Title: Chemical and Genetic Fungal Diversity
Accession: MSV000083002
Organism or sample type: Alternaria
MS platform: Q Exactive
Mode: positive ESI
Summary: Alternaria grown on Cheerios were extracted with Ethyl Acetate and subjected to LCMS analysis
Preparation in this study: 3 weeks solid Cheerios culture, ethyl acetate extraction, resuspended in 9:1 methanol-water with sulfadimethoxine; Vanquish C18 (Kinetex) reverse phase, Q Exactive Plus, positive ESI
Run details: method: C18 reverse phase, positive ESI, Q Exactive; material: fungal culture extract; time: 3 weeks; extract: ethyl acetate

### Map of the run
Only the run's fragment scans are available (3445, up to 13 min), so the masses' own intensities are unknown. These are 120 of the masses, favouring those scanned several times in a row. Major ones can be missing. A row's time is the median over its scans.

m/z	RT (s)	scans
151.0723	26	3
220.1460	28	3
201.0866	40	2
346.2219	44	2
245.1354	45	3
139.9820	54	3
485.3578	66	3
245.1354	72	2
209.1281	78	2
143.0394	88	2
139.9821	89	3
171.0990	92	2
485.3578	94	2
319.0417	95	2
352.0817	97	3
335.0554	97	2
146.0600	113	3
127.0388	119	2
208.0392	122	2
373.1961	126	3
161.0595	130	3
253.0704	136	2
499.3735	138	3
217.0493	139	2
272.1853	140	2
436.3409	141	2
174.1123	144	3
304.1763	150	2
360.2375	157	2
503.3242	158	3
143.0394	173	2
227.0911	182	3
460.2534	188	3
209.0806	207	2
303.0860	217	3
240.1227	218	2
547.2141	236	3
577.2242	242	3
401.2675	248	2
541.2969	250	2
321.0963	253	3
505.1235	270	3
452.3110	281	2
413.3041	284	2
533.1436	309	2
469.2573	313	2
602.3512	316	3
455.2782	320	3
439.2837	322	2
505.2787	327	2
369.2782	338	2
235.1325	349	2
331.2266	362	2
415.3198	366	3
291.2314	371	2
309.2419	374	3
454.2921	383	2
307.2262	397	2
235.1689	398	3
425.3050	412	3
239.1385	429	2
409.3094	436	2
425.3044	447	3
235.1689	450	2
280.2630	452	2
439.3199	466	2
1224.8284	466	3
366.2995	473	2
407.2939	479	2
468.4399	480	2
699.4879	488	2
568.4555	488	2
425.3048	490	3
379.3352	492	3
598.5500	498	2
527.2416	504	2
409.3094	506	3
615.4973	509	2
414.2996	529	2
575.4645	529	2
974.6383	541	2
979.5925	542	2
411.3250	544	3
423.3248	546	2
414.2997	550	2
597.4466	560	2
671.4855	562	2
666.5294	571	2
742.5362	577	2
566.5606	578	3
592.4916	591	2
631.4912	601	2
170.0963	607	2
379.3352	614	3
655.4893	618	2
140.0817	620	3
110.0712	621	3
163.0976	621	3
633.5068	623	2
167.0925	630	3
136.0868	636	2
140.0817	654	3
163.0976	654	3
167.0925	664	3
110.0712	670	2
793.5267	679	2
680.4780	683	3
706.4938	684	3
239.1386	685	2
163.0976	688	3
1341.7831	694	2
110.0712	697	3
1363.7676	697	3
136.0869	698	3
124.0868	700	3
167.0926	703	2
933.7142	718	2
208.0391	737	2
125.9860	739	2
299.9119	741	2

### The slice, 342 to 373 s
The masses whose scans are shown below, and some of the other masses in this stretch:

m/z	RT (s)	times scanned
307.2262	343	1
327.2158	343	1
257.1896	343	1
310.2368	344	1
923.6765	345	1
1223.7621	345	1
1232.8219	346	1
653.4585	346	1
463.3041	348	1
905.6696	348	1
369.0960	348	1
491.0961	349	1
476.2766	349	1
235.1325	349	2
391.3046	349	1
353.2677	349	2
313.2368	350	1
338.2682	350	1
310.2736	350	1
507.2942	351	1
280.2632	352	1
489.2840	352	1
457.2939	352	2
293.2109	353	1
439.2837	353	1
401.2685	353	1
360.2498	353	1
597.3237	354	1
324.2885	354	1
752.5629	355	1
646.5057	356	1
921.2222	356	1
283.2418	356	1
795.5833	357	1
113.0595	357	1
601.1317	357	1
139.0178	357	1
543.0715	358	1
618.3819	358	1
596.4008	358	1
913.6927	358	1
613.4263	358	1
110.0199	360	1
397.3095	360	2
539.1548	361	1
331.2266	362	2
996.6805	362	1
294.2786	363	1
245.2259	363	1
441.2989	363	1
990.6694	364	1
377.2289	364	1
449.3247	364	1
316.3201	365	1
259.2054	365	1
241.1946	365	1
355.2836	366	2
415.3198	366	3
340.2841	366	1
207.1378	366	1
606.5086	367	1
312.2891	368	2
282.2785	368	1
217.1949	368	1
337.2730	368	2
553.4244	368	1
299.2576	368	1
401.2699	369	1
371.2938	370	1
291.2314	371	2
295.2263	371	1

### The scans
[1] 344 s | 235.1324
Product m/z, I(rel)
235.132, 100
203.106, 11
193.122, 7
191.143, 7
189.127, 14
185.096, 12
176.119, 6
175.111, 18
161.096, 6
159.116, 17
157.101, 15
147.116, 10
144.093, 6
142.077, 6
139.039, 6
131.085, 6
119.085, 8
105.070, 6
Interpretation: Composition C14H19O3+; not identified further. (p = 1.00).
Peak assignments:
m/z 235.132 precursor
m/z 203.106 C13H15O2+ (loss of CH4O)
m/z 193.122 C12H17O2+ (loss of C2H2O)
m/z 191.143 C13H19O+ (loss of CO2)
m/z 189.127 C13H17O+ (loss of CH2O2)
m/z 185.096 C13H13O+
m/z 176.119 C12H16O+•
m/z 175.111 C12H15O+ (loss of C2H4O2)
m/z 161.096 C11H13O+ (loss of C3H6O2)
m/z 159.116 C12H15+ (loss of C2H4O3)
m/z 157.101 C12H13+ (loss of C2H6O3)
m/z 147.116 C11H15+ (loss of C3H4O3)
m/z 144.093 C11H12+•
m/z 142.077 C11H10+•
m/z 139.039 C7H7O3+ (loss of C7H12)
m/z 131.085 C10H11+
m/z 119.085 C9H11+
m/z 105.070 C8H9+

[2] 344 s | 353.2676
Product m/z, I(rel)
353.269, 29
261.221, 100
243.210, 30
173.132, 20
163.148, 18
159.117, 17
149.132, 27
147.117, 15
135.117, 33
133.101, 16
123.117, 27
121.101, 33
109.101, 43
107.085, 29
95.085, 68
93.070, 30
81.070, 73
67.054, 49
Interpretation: Composition C21H37O4+; not identified further. (p = 1.00).
Peak assignments:
m/z 353.269 precursor
m/z 261.221 C18H29O+ (loss of C3H8O3)
m/z 243.210 C18H27+
m/z 173.132 C13H17+
m/z 163.148 C12H19+
m/z 159.117 C12H15+
m/z 149.132 C11H17+
m/z 147.117 C11H15+
m/z 135.117 C10H15+
m/z 133.101 C10H13+
m/z 123.117 C9H15+
m/z 109.101 C8H13+
m/z 107.085 C8H11+
m/z 95.085 C7H11+
m/z 93.070 C7H9+
m/z 81.070 C6H9+
m/z 67.054 C5H7+

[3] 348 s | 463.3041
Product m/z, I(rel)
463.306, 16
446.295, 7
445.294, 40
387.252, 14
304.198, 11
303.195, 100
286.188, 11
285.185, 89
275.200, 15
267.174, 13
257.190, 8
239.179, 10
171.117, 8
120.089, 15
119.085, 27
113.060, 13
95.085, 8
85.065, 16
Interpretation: Likely formula C27H42O6 ([M+H]+, ion C27H43O6+). (p = 0.96).
Peak assignments:
m/z 463.306 precursor
m/z 445.294 C27H41O5+ (loss of H2O)
m/z 387.252 C24H35O4+ (loss of C3H8O2)
m/z 303.195 C19H27O3+
m/z 285.185 C19H25O2+
m/z 275.200 C18H27O2+
m/z 257.190 C18H25O+
m/z 239.179 C18H23+
m/z 171.117 C13H15+
m/z 119.085 C9H11+
m/z 113.060 C6H9O2+
m/z 95.085 C7H11+
m/z 85.065 C5H9O+

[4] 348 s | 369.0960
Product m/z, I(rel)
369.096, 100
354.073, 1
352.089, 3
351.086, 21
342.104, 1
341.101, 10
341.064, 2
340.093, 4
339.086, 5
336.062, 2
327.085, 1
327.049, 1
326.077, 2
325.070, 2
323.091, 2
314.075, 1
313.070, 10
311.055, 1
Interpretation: Likely formula C20H16O7 ([M+H]+, ion C20H17O7+). (p = 0.89).
Peak assignments:
m/z 369.096 precursor
m/z 351.086 C20H15O6+ (loss of H2O)
m/z 341.101 C19H17O6+ (loss of CO)
m/z 340.093 C19H16O6+•
m/z 339.086 C19H15O6+ (loss of CH2O)
m/z 327.049 C17H11O7+ (loss of C3H6)
m/z 325.070 C18H13O6+ (loss of C2H4O)
m/z 323.091 C19H15O5+ (loss of CH2O2)
m/z 313.070 C17H13O6+ (loss of C3H4O)
m/z 311.055 C17H11O6+ (loss of C3H6O)
Candidates for C20H16O7 [M+H]+, with the chance of each:
COc1cc(O)c2c(c1)C(=O)c1cc(OC)c3c(c1C2=O)OC1OCCC31, p=0.07
6,8-O-Dimethylversicolorin B, COc1cc(OC)c2c(c1)C(=O)c1cc3c(c(O)c1C2=O)C1CCOC1O3, p=0.04
Aversin, COc1cc(O)c2c(c1)C(=O)c1cc3c(c(OC)c1C2=O)C1CCOC1O3, p=0.03
not listed, p=0.86

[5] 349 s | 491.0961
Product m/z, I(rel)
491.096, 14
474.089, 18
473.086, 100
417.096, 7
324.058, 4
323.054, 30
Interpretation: Composition C26H19O10+; not identified further. (p = 0.94).
Peak assignments:
m/z 491.096 precursor
m/z 473.086 C26H17O9+ (loss of H2O)
m/z 417.096 C24H17O7+ (loss of C2H2O3)
m/z 323.054 C18H11O6+

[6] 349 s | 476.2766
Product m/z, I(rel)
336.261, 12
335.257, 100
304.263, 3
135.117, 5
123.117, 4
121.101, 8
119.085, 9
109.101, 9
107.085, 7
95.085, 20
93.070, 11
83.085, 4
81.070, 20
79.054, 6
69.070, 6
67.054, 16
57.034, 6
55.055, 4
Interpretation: LPE 18:3, C23H42NO7P, [M+H]+; lysophosphatidylethanolamine by its class-specific fragments.
Peak assignments:
m/z 335.257 C21H35O3+
m/z 135.117 C10H15+
m/z 119.085 C9H11+
m/z 109.101 C8H13+
m/z 107.085 C8H11+
m/z 95.085 C7H11+
m/z 93.070 C7H9+
m/z 83.085 C6H11+
m/z 81.070 C6H9+
m/z 79.054 C6H7+
m/z 69.070 C5H9+
m/z 67.054 C5H7+
m/z 57.034 C3H5O+

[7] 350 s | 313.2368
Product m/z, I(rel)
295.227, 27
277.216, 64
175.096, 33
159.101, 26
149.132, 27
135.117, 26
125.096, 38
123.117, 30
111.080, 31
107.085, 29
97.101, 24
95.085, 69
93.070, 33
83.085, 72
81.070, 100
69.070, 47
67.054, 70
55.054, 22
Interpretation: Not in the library, but it fragments like FA 18:2;O offset by +15.9949 = +O. Likely C18H32O4, observed as [M+H]+. Likely change: an extra oxygen (hydroxylated or oxidized form). Treat the relationship as a lead only.
Peak assignments:
m/z 295.227 C18H31O3+ (loss of H2O)
m/z 277.216 C18H29O2+ (loss of 2 H2O)
m/z 149.132 C11H17+
m/z 135.117 C10H15+
m/z 125.096 C8H13O+
m/z 123.117 C9H15+
m/z 111.080 C7H11O+
m/z 107.085 C8H11+
m/z 97.101 C7H13+
m/z 95.085 C7H11+
m/z 93.070 C7H9+
m/z 83.085 C6H11+
m/z 81.070 C6H9+
m/z 69.070 C5H9+
m/z 67.054 C5H7+
m/z 55.054 C4H7+

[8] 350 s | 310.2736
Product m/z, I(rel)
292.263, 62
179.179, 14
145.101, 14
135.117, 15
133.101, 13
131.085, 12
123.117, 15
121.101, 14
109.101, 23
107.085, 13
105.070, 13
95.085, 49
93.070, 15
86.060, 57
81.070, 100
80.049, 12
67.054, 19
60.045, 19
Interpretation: Composition C19H36NO2+; not identified further. (p = 1.00).
Peak assignments:
m/z 292.263 C19H34NO+ (loss of H2O)
m/z 179.179 C13H23+
m/z 145.101 C11H13+
m/z 135.117 C10H15+
m/z 133.101 C10H13+
m/z 131.085 C10H11+
m/z 123.117 C9H15+
m/z 109.101 C8H13+
m/z 107.085 C8H11+
m/z 105.070 C8H9+
m/z 95.085 C7H11+
m/z 93.070 C7H9+
m/z 86.060 C4H8NO+
m/z 81.070 C6H9+
m/z 80.049 C5H6N+
m/z 67.054 C5H7+
m/z 60.045 C2H6NO+

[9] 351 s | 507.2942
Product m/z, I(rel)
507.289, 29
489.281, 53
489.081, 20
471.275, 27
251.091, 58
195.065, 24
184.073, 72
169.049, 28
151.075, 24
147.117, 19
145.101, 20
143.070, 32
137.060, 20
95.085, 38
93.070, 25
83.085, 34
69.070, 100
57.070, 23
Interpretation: The ion is best explained as C28H43O8+.
Peak assignments:
m/z 507.289 precursor
m/z 251.091 C13H15O5+
m/z 195.065 C10H11O4+
m/z 169.049 C8H9O4+
m/z 151.075 C9H11O2+
m/z 147.117 C11H15+
m/z 145.101 C11H13+
m/z 143.070 C7H11O3+
m/z 137.060 C8H9O2+
m/z 95.085 C7H11+
m/z 93.070 C7H9+
m/z 83.085 C6H11+
m/z 69.070 C5H9+
m/z 57.070 C4H9+

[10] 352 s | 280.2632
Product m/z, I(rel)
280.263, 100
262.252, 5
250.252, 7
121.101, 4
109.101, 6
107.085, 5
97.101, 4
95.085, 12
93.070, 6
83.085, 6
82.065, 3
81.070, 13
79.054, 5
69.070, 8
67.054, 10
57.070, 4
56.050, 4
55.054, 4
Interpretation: Composition C18H34NO+; not identified further. (p = 0.99).
Peak assignments:
m/z 280.263 precursor
m/z 262.252 C18H32N+ (loss of H2O)
m/z 250.252 C17H32N+ (loss of CH2O)
m/z 109.101 C8H13+
m/z 107.085 C8H11+
m/z 97.101 C7H13+
m/z 95.085 C7H11+
m/z 93.070 C7H9+
m/z 83.085 C6H11+
m/z 82.065 C5H8N+
m/z 81.070 C6H9+
m/z 79.054 C6H7+
m/z 69.070 C5H9+
m/z 67.054 C5H7+
m/z 57.070 C4H9+
m/z 56.050 C3H6N+
m/z 55.054 C4H7+

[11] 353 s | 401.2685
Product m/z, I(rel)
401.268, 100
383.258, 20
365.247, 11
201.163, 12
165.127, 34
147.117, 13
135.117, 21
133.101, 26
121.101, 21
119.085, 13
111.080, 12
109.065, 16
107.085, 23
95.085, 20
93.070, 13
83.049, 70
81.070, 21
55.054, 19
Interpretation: Likely formula C25H36O4 ([M+H]+, ion C25H37O4+). (p = 0.73).
Peak assignments:
m/z 401.268 precursor
m/z 383.258 C25H35O3+ (loss of H2O)
m/z 365.247 C25H33O2+ (loss of 2 H2O)
m/z 201.163 C15H21+
m/z 165.127 C11H17O+
m/z 147.117 C11H15+
m/z 135.117 C10H15+
m/z 133.101 C10H13+
m/z 119.085 C9H11+
m/z 111.080 C7H11O+
m/z 109.065 C7H9O+
m/z 107.085 C8H11+
m/z 95.085 C7H11+
m/z 93.070 C7H9+
m/z 83.049 C5H7O+
m/z 81.070 C6H9+
m/z 55.054 C4H7+

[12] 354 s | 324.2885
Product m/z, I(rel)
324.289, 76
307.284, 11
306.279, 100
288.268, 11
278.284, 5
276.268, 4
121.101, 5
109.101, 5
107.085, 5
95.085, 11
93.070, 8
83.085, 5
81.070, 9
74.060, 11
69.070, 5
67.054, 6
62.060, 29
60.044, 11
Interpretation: Composition C20H38NO2+; not identified further. (p = 1.00).
Peak assignments:
m/z 324.289 precursor
m/z 306.279 C20H36NO+ (loss of H2O)
m/z 288.268 C20H34N+ (loss of 2 H2O)
m/z 278.284 C19H36N+ (loss of CH2O2)
m/z 276.268 C19H34N+ (loss of CH4O2)
m/z 109.101 C8H13+
m/z 107.085 C8H11+
m/z 95.085 C7H11+
m/z 93.070 C7H9+
m/z 83.085 C6H11+
m/z 81.070 C6H9+
m/z 74.060 C3H8NO+
m/z 69.070 C5H9+
m/z 67.054 C5H7+
m/z 62.060 C2H8NO+
m/z 60.044 C2H6NO+

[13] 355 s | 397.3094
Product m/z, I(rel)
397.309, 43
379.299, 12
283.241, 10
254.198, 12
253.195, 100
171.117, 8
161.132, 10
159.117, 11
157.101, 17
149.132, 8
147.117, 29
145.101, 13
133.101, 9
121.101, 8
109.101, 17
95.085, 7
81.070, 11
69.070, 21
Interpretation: Composition C27H41O2+; not identified further. (p = 1.00).
Peak assignments:
m/z 397.309 precursor
m/z 379.299 C27H39O+ (loss of H2O)
m/z 283.241 C21H31+
m/z 253.195 C19H25+
m/z 171.117 C13H15+
m/z 161.132 C12H17+
m/z 159.117 C12H15+
m/z 157.101 C12H13+
m/z 149.132 C11H17+
m/z 147.117 C11H15+
m/z 145.101 C11H13+
m/z 133.101 C10H13+
m/z 109.101 C8H13+
m/z 95.085 C7H11+
m/z 81.070 C6H9+
m/z 69.070 C5H9+

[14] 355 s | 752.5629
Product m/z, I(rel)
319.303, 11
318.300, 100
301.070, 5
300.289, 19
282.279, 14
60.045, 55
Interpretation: Small ions: 60.045 C2H6NO+. Formula candidates: C41H79NNaO9+, score 0.44.

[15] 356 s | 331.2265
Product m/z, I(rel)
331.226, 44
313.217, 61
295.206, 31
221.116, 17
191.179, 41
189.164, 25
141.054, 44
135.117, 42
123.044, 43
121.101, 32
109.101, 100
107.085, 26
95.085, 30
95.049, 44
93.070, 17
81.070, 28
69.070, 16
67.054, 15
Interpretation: Likely formula C21H30O3 ([M+H]+, ion C21H31O3+). (p = 0.89). Likely class: Prenol lipids.
Peak assignments:
m/z 331.226 precursor
m/z 313.217 C21H29O2+ (loss of H2O)
m/z 295.206 C21H27O+ (loss of 2 H2O)
m/z 221.116 C13H17O3+
m/z 191.179 C14H23+
m/z 189.164 C14H21+
m/z 141.054 C7H9O3+
m/z 135.117 C10H15+
m/z 123.044 C7H7O2+
m/z 109.101 C8H13+
m/z 107.085 C8H11+
m/z 95.085 C7H11+
m/z 95.049 C6H7O+
m/z 93.070 C7H9+
m/z 81.070 C6H9+
m/z 69.070 C5H9+
m/z 67.054 C5H7+

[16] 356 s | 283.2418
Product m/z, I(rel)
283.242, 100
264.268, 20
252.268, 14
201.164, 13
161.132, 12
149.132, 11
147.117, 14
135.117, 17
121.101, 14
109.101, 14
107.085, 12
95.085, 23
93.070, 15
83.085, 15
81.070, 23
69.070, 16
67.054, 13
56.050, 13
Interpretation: Composition C21H31+; not identified further. (p = 0.95).
Peak assignments:
m/z 283.242 precursor
m/z 201.164 C15H21+ (loss of C6H10)
m/z 161.132 C12H17+
m/z 149.132 C11H17+
m/z 147.117 C11H15+
m/z 135.117 C10H15+
m/z 109.101 C8H13+
m/z 107.085 C8H11+
m/z 95.085 C7H11+
m/z 93.070 C7H9+
m/z 83.085 C6H11+
m/z 81.070 C6H9+
m/z 69.070 C5H9+
m/z 67.054 C5H7+
Candidates for C21H34O2 [M+H-2H2O]+, with the chance of each:
C=CC1CCC2C3C(O)CC4CC(O)CCC4(C)C3CCC12C, p=0.07
C=CC1CCC2C3CCC4CC(O)CCC4(C)C3CC(O)C12C, p=0.07
not listed, p=0.86

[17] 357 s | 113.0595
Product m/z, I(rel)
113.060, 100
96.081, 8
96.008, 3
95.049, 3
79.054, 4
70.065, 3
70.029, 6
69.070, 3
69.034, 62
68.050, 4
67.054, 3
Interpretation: Tentatively (Hydroxyethyl)methacrylate, C=C(C)C(=O)OCCO (C6H10O3, [M+H-H2O]+). (p = 0.67).
Peak assignments:
m/z 113.060 precursor
m/z 95.049 C6H7O+ (loss of H2O)
m/z 69.070 C5H9+ (loss of CO2)
m/z 69.034 C4H5O+ (loss of C2H4O)
m/z 67.054 C5H7+ (loss of CH2O2)
Candidates for C6H10O3 [M+H-H2O]+, with the chance of each:
(Hydroxyethyl)methacrylate, C=C(C)C(=O)OCCO, p=0.67
not listed, p=0.33

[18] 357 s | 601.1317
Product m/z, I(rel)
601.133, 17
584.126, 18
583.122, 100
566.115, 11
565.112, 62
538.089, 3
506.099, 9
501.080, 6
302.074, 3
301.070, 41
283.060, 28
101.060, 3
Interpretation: Precursor loses H2O to 583.122, 2 H2O to 565.112.

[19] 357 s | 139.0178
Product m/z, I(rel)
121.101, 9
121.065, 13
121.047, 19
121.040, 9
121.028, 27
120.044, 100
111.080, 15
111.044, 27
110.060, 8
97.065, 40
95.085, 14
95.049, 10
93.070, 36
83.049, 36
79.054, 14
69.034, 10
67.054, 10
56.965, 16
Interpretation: Unassigned.

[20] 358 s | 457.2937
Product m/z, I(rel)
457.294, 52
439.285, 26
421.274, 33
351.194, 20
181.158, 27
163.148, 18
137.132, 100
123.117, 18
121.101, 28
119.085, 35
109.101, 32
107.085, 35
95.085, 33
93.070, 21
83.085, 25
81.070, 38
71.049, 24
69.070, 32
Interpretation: Composition C28H41O5+; not identified further. (p = 1.00).
Peak assignments:
m/z 457.294 precursor
m/z 439.285 C28H39O4+ (loss of H2O)
m/z 421.274 C28H37O3+ (loss of 2 H2O)
m/z 181.158 C12H21O+
m/z 163.148 C12H19+
m/z 137.132 C10H17+
m/z 123.117 C9H15+
m/z 119.085 C9H11+
m/z 109.101 C8H13+
m/z 107.085 C8H11+
m/z 95.085 C7H11+
m/z 93.070 C7H9+
m/z 83.085 C6H11+
m/z 81.070 C6H9+
m/z 71.049 C4H7O+
m/z 69.070 C5H9+

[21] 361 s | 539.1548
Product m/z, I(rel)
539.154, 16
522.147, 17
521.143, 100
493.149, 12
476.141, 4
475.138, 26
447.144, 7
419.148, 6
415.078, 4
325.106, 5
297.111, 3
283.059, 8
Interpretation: Best ion formula, uncertain: C28H27O11+. (p = 0.56).
Peak assignments:
m/z 539.154 precursor
m/z 521.143 C28H25O10+ (loss of H2O)
m/z 493.149 C27H25O9+ (loss of CH2O2)
m/z 475.138 C27H23O8+ (loss of CH2O2 + H2O)
m/z 447.144 C26H23O7+ (loss of C2H4O4)
m/z 419.148 C25H23O6+
m/z 325.106 C19H17O5+
m/z 283.059 C16H11O5+

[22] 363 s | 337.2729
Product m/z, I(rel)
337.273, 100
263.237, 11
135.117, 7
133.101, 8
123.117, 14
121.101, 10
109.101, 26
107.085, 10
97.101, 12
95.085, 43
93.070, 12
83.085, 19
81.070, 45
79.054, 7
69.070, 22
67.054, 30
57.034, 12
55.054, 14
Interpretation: Composition C21H37O3+; not identified further. (p = 1.00).
Peak assignments:
m/z 337.273 precursor
m/z 263.237 C18H31O+ (loss of C3H6O2)
m/z 135.117 C10H15+
m/z 133.101 C10H13+
m/z 123.117 C9H15+
m/z 109.101 C8H13+
m/z 107.085 C8H11+
m/z 97.101 C7H13+
m/z 95.085 C7H11+
m/z 93.070 C7H9+
m/z 83.085 C6H11+
m/z 81.070 C6H9+
m/z 79.054 C6H7+
m/z 69.070 C5H9+
m/z 67.054 C5H7+
m/z 57.034 C3H5O+
m/z 55.054 C4H7+

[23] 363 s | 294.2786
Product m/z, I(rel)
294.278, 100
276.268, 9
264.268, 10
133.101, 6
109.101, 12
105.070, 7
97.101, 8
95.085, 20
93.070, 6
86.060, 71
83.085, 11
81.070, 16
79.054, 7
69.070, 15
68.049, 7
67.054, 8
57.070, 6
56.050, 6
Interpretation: Composition C19H36NO+; not identified further. (p = 0.99).
Peak assignments:
m/z 294.278 precursor
m/z 276.268 C19H34N+ (loss of H2O)
m/z 264.268 C18H34N+ (loss of CH2O)
m/z 133.101 C10H13+
m/z 109.101 C8H13+
m/z 105.070 C8H9+
m/z 97.101 C7H13+
m/z 95.085 C7H11+
m/z 93.070 C7H9+
m/z 86.060 C4H8NO+
m/z 83.085 C6H11+
m/z 81.070 C6H9+
m/z 79.054 C6H7+
m/z 69.070 C5H9+
m/z 68.049 C4H6N+
m/z 67.054 C5H7+
m/z 57.070 C4H9+
m/z 56.050 C3H6N+

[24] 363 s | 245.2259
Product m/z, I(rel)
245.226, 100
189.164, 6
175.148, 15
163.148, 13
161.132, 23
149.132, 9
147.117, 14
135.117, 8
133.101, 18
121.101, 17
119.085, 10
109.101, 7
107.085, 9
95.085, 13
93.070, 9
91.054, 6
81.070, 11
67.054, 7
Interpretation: Composition C18H29+; not identified further. (p = 1.00).
Peak assignments:
m/z 245.226 precursor
m/z 189.164 C14H21+ (loss of C4H8)
m/z 175.148 C13H19+ (loss of C5H10)
m/z 163.148 C12H19+ (loss of C6H10)
m/z 161.132 C12H17+ (loss of C6H12)
m/z 149.132 C11H17+ (loss of C7H12)
m/z 147.117 C11H15+ (loss of C7H14)
m/z 135.117 C10H15+
m/z 133.101 C10H13+
m/z 119.085 C9H11+
m/z 109.101 C8H13+
m/z 107.085 C8H11+
m/z 95.085 C7H11+
m/z 93.070 C7H9+
m/z 91.054 C7H7+
m/z 81.070 C6H9+
m/z 67.054 C5H7+

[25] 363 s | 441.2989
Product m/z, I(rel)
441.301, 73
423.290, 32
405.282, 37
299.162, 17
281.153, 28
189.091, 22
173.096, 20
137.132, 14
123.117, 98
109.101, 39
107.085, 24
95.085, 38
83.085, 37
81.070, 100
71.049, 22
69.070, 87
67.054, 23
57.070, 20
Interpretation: Composition C28H41O4+; not identified further. (p = 0.93).
Peak assignments:
m/z 441.301 precursor
m/z 281.153 C19H21O2+
m/z 189.091 C12H13O2+
m/z 173.096 C12H13O+
m/z 137.132 C10H17+
m/z 123.117 C9H15+
m/z 109.101 C8H13+
m/z 107.085 C8H11+
m/z 95.085 C7H11+
m/z 83.085 C6H11+
m/z 81.070 C6H9+
m/z 71.049 C4H7O+
m/z 69.070 C5H9+
m/z 67.054 C5H7+
m/z 57.070 C4H9+

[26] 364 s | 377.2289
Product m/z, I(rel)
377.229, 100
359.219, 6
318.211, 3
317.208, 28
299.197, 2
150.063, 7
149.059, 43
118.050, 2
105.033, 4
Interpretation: Likely formula C20H34O5 ([M+Na]+, ion C20H34NaO5+). (p = 0.94).
Peak assignments:
m/z 377.229 precursor
m/z 359.219 C20H32NaO4+ (loss of H2O)
m/z 317.208 C18H30NaO3+ (loss of C2H4O2)
m/z 299.197 C18H28NaO2+ (loss of C2H6O3)
m/z 149.059 C9H9O2+
m/z 105.033 C7H5O+

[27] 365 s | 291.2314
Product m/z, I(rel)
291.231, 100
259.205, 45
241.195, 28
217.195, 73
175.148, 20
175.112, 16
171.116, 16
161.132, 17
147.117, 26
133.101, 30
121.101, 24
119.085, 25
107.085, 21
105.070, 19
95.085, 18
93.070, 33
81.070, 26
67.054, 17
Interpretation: Composition C19H31O2+; not identified further. (p = 1.00).
Peak assignments:
m/z 291.231 precursor
m/z 259.205 C18H27O+ (loss of CH4O)
m/z 241.195 C18H25+
m/z 217.195 C16H25+ (loss of C3H6O2)
m/z 175.148 C13H19+
m/z 175.112 C12H15O+
m/z 161.132 C12H17+
m/z 147.117 C11H15+
m/z 133.101 C10H13+
m/z 119.085 C9H11+
m/z 107.085 C8H11+
m/z 105.070 C8H9+
m/z 95.085 C7H11+
m/z 93.070 C7H9+
m/z 81.070 C6H9+
m/z 67.054 C5H7+

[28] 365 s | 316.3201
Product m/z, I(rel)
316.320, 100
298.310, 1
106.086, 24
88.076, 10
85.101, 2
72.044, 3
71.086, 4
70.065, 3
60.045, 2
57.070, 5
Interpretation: Composition C19H42NO2+; not identified further. (p = 1.00).
Peak assignments:
m/z 316.320 precursor
m/z 85.101 C6H13+
m/z 71.086 C5H11+
m/z 57.070 C4H9+

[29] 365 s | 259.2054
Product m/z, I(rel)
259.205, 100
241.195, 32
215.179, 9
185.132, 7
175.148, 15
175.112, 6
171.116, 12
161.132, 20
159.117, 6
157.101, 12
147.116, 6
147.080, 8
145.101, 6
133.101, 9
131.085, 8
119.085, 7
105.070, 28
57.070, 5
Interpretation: Composition C18H27O+; not identified further. (p = 1.00). Likely class: Fatty Acyls.
Peak assignments:
m/z 259.205 precursor
m/z 241.195 C18H25+ (loss of H2O)
m/z 215.179 C16H23+ (loss of C2H4O)
m/z 185.132 C14H17+ (loss of C4H10O)
m/z 175.148 C13H19+ (loss of C5H8O)
m/z 175.112 C12H15O+ (loss of C6H12)
m/z 171.116 C13H15+ (loss of C5H12O)
m/z 161.132 C12H17+ (loss of C6H10O)
m/z 159.117 C12H15+
m/z 157.101 C12H13+
m/z 147.116 C11H15+
m/z 147.080 C10H11O+
m/z 145.101 C11H13+
m/z 133.101 C10H13+
m/z 131.085 C10H11+
m/z 119.085 C9H11+
m/z 105.070 C8H9+
m/z 57.070 C4H9+

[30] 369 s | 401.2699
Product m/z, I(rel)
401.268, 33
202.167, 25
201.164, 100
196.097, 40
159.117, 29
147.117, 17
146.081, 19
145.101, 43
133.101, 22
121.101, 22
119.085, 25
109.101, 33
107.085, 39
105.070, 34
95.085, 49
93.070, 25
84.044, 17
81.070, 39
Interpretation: Small ions: 159.117 C12H15+, 147.117 C11H15+, 146.081 C6H12NO3+, 145.101 C11H13+, 133.101 C10H13+, 119.085 C9H11+, 109.101 C8H13+, 107.085 C8H11+, 105.070 C8H9+, 95.085 C7H11+, 93.070 C7H9+, 84.044 C4H6NO+, 81.070 C6H9+.

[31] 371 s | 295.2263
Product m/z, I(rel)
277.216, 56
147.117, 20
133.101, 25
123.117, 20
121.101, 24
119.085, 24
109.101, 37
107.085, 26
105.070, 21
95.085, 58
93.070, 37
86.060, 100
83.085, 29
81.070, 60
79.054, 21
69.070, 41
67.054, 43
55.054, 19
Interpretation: Composition C18H31O3+; not identified further. (p = 1.00).
Peak assignments:
m/z 277.216 C18H29O2+ (loss of H2O)
m/z 147.117 C11H15+
m/z 133.101 C10H13+
m/z 123.117 C9H15+
m/z 119.085 C9H11+
m/z 109.101 C8H13+
m/z 107.085 C8H11+
m/z 105.070 C8H9+
m/z 95.085 C7H11+
m/z 93.070 C7H9+
m/z 83.085 C6H11+
m/z 81.070 C6H9+
m/z 79.054 C6H7+
m/z 69.070 C5H9+
m/z 67.054 C5H7+
m/z 55.054 C4H7+

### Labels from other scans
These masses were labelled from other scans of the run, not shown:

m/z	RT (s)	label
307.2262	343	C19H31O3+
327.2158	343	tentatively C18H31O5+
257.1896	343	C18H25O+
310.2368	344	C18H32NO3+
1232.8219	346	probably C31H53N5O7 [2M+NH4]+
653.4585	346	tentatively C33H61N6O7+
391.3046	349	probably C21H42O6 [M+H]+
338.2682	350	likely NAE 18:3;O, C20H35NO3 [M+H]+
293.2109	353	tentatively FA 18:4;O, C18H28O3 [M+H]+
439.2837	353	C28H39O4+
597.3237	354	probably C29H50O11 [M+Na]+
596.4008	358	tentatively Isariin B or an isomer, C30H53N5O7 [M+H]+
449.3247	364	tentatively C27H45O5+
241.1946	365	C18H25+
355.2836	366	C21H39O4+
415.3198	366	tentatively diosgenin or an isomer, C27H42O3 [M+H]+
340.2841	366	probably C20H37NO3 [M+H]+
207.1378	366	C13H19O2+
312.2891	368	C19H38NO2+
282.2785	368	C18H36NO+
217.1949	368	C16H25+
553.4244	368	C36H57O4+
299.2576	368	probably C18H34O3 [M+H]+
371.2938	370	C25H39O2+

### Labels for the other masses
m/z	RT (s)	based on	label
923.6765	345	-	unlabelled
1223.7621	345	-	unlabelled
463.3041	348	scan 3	probably C27H42O6 [M+H]+
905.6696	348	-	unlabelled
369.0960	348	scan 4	probably C20H16O7 [M+H]+
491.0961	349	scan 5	C26H19O10+
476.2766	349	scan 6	LPE 18:3, C23H42NO7P [M+H]+
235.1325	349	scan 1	C14H19O3+
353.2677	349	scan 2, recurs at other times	C21H37O4+ (perhaps background, or a peak's tail)
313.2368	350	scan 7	probably C18H32O4 [M+H]+
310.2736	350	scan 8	C19H36NO2+
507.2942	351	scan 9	C28H43O8+
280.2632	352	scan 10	C18H34NO+
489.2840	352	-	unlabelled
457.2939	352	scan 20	C28H41O5+
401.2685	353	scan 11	probably C25H36O4 [M+H]+
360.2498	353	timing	probably [M+Na]+ of the molecule that gives 338.2682 (likely NAE 18:3;O)
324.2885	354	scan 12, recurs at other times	C20H38NO2+ (perhaps background, or a peak's tail)
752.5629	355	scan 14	unlabelled
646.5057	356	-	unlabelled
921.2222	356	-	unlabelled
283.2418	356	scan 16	C21H31+
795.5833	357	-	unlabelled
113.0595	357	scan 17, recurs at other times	tentatively (Hydroxyethyl)methacrylate, C6H10O3 [M+H-H2O]+, usually a lab contaminant (perhaps background, or a peak's tail)
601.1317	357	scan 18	unlabelled
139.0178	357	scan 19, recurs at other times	unlabelled (perhaps background, or a peak's tail)
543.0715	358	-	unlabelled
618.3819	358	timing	probably [M+Na]+ of the molecule that gives 596.4008 (tentatively Isariin B or an isomer)
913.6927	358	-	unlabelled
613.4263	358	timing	probably [M+NH4]+ of the molecule that gives 596.4008 (tentatively Isariin B or an isomer)
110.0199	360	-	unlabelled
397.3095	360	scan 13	C27H41O2+
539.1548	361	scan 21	tentatively C28H27O11+
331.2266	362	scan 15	probably C21H30O3 [M+H]+
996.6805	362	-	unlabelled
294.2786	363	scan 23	C19H36NO+
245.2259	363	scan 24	C18H29+
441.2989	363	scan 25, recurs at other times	C28H41O4+ (perhaps background, or a peak's tail)
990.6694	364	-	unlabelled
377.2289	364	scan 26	probably C20H34O5 [M+Na]+
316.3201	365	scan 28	C19H42NO2+
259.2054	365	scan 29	C18H27O+
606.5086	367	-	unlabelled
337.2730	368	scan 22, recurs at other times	C21H37O3+ (perhaps background, or a peak's tail)
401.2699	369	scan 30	unlabelled
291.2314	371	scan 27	C19H31O2+
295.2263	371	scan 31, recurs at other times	C18H31O3+ (perhaps background, or a peak's tail)

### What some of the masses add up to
- At 350 s, 2 masses probably come from one molecule, likely NAE 18:3;O (C20H35NO3): 338.2682 [M+H]+ and 360.2498 [M+Na]+.
- At 358 s, 3 masses probably come from one molecule, tentatively Isariin B or an isomer (C30H53N5O7): 596.4008 [M+H]+, 618.3819 [M+Na]+ and 613.4263 [M+NH4]+.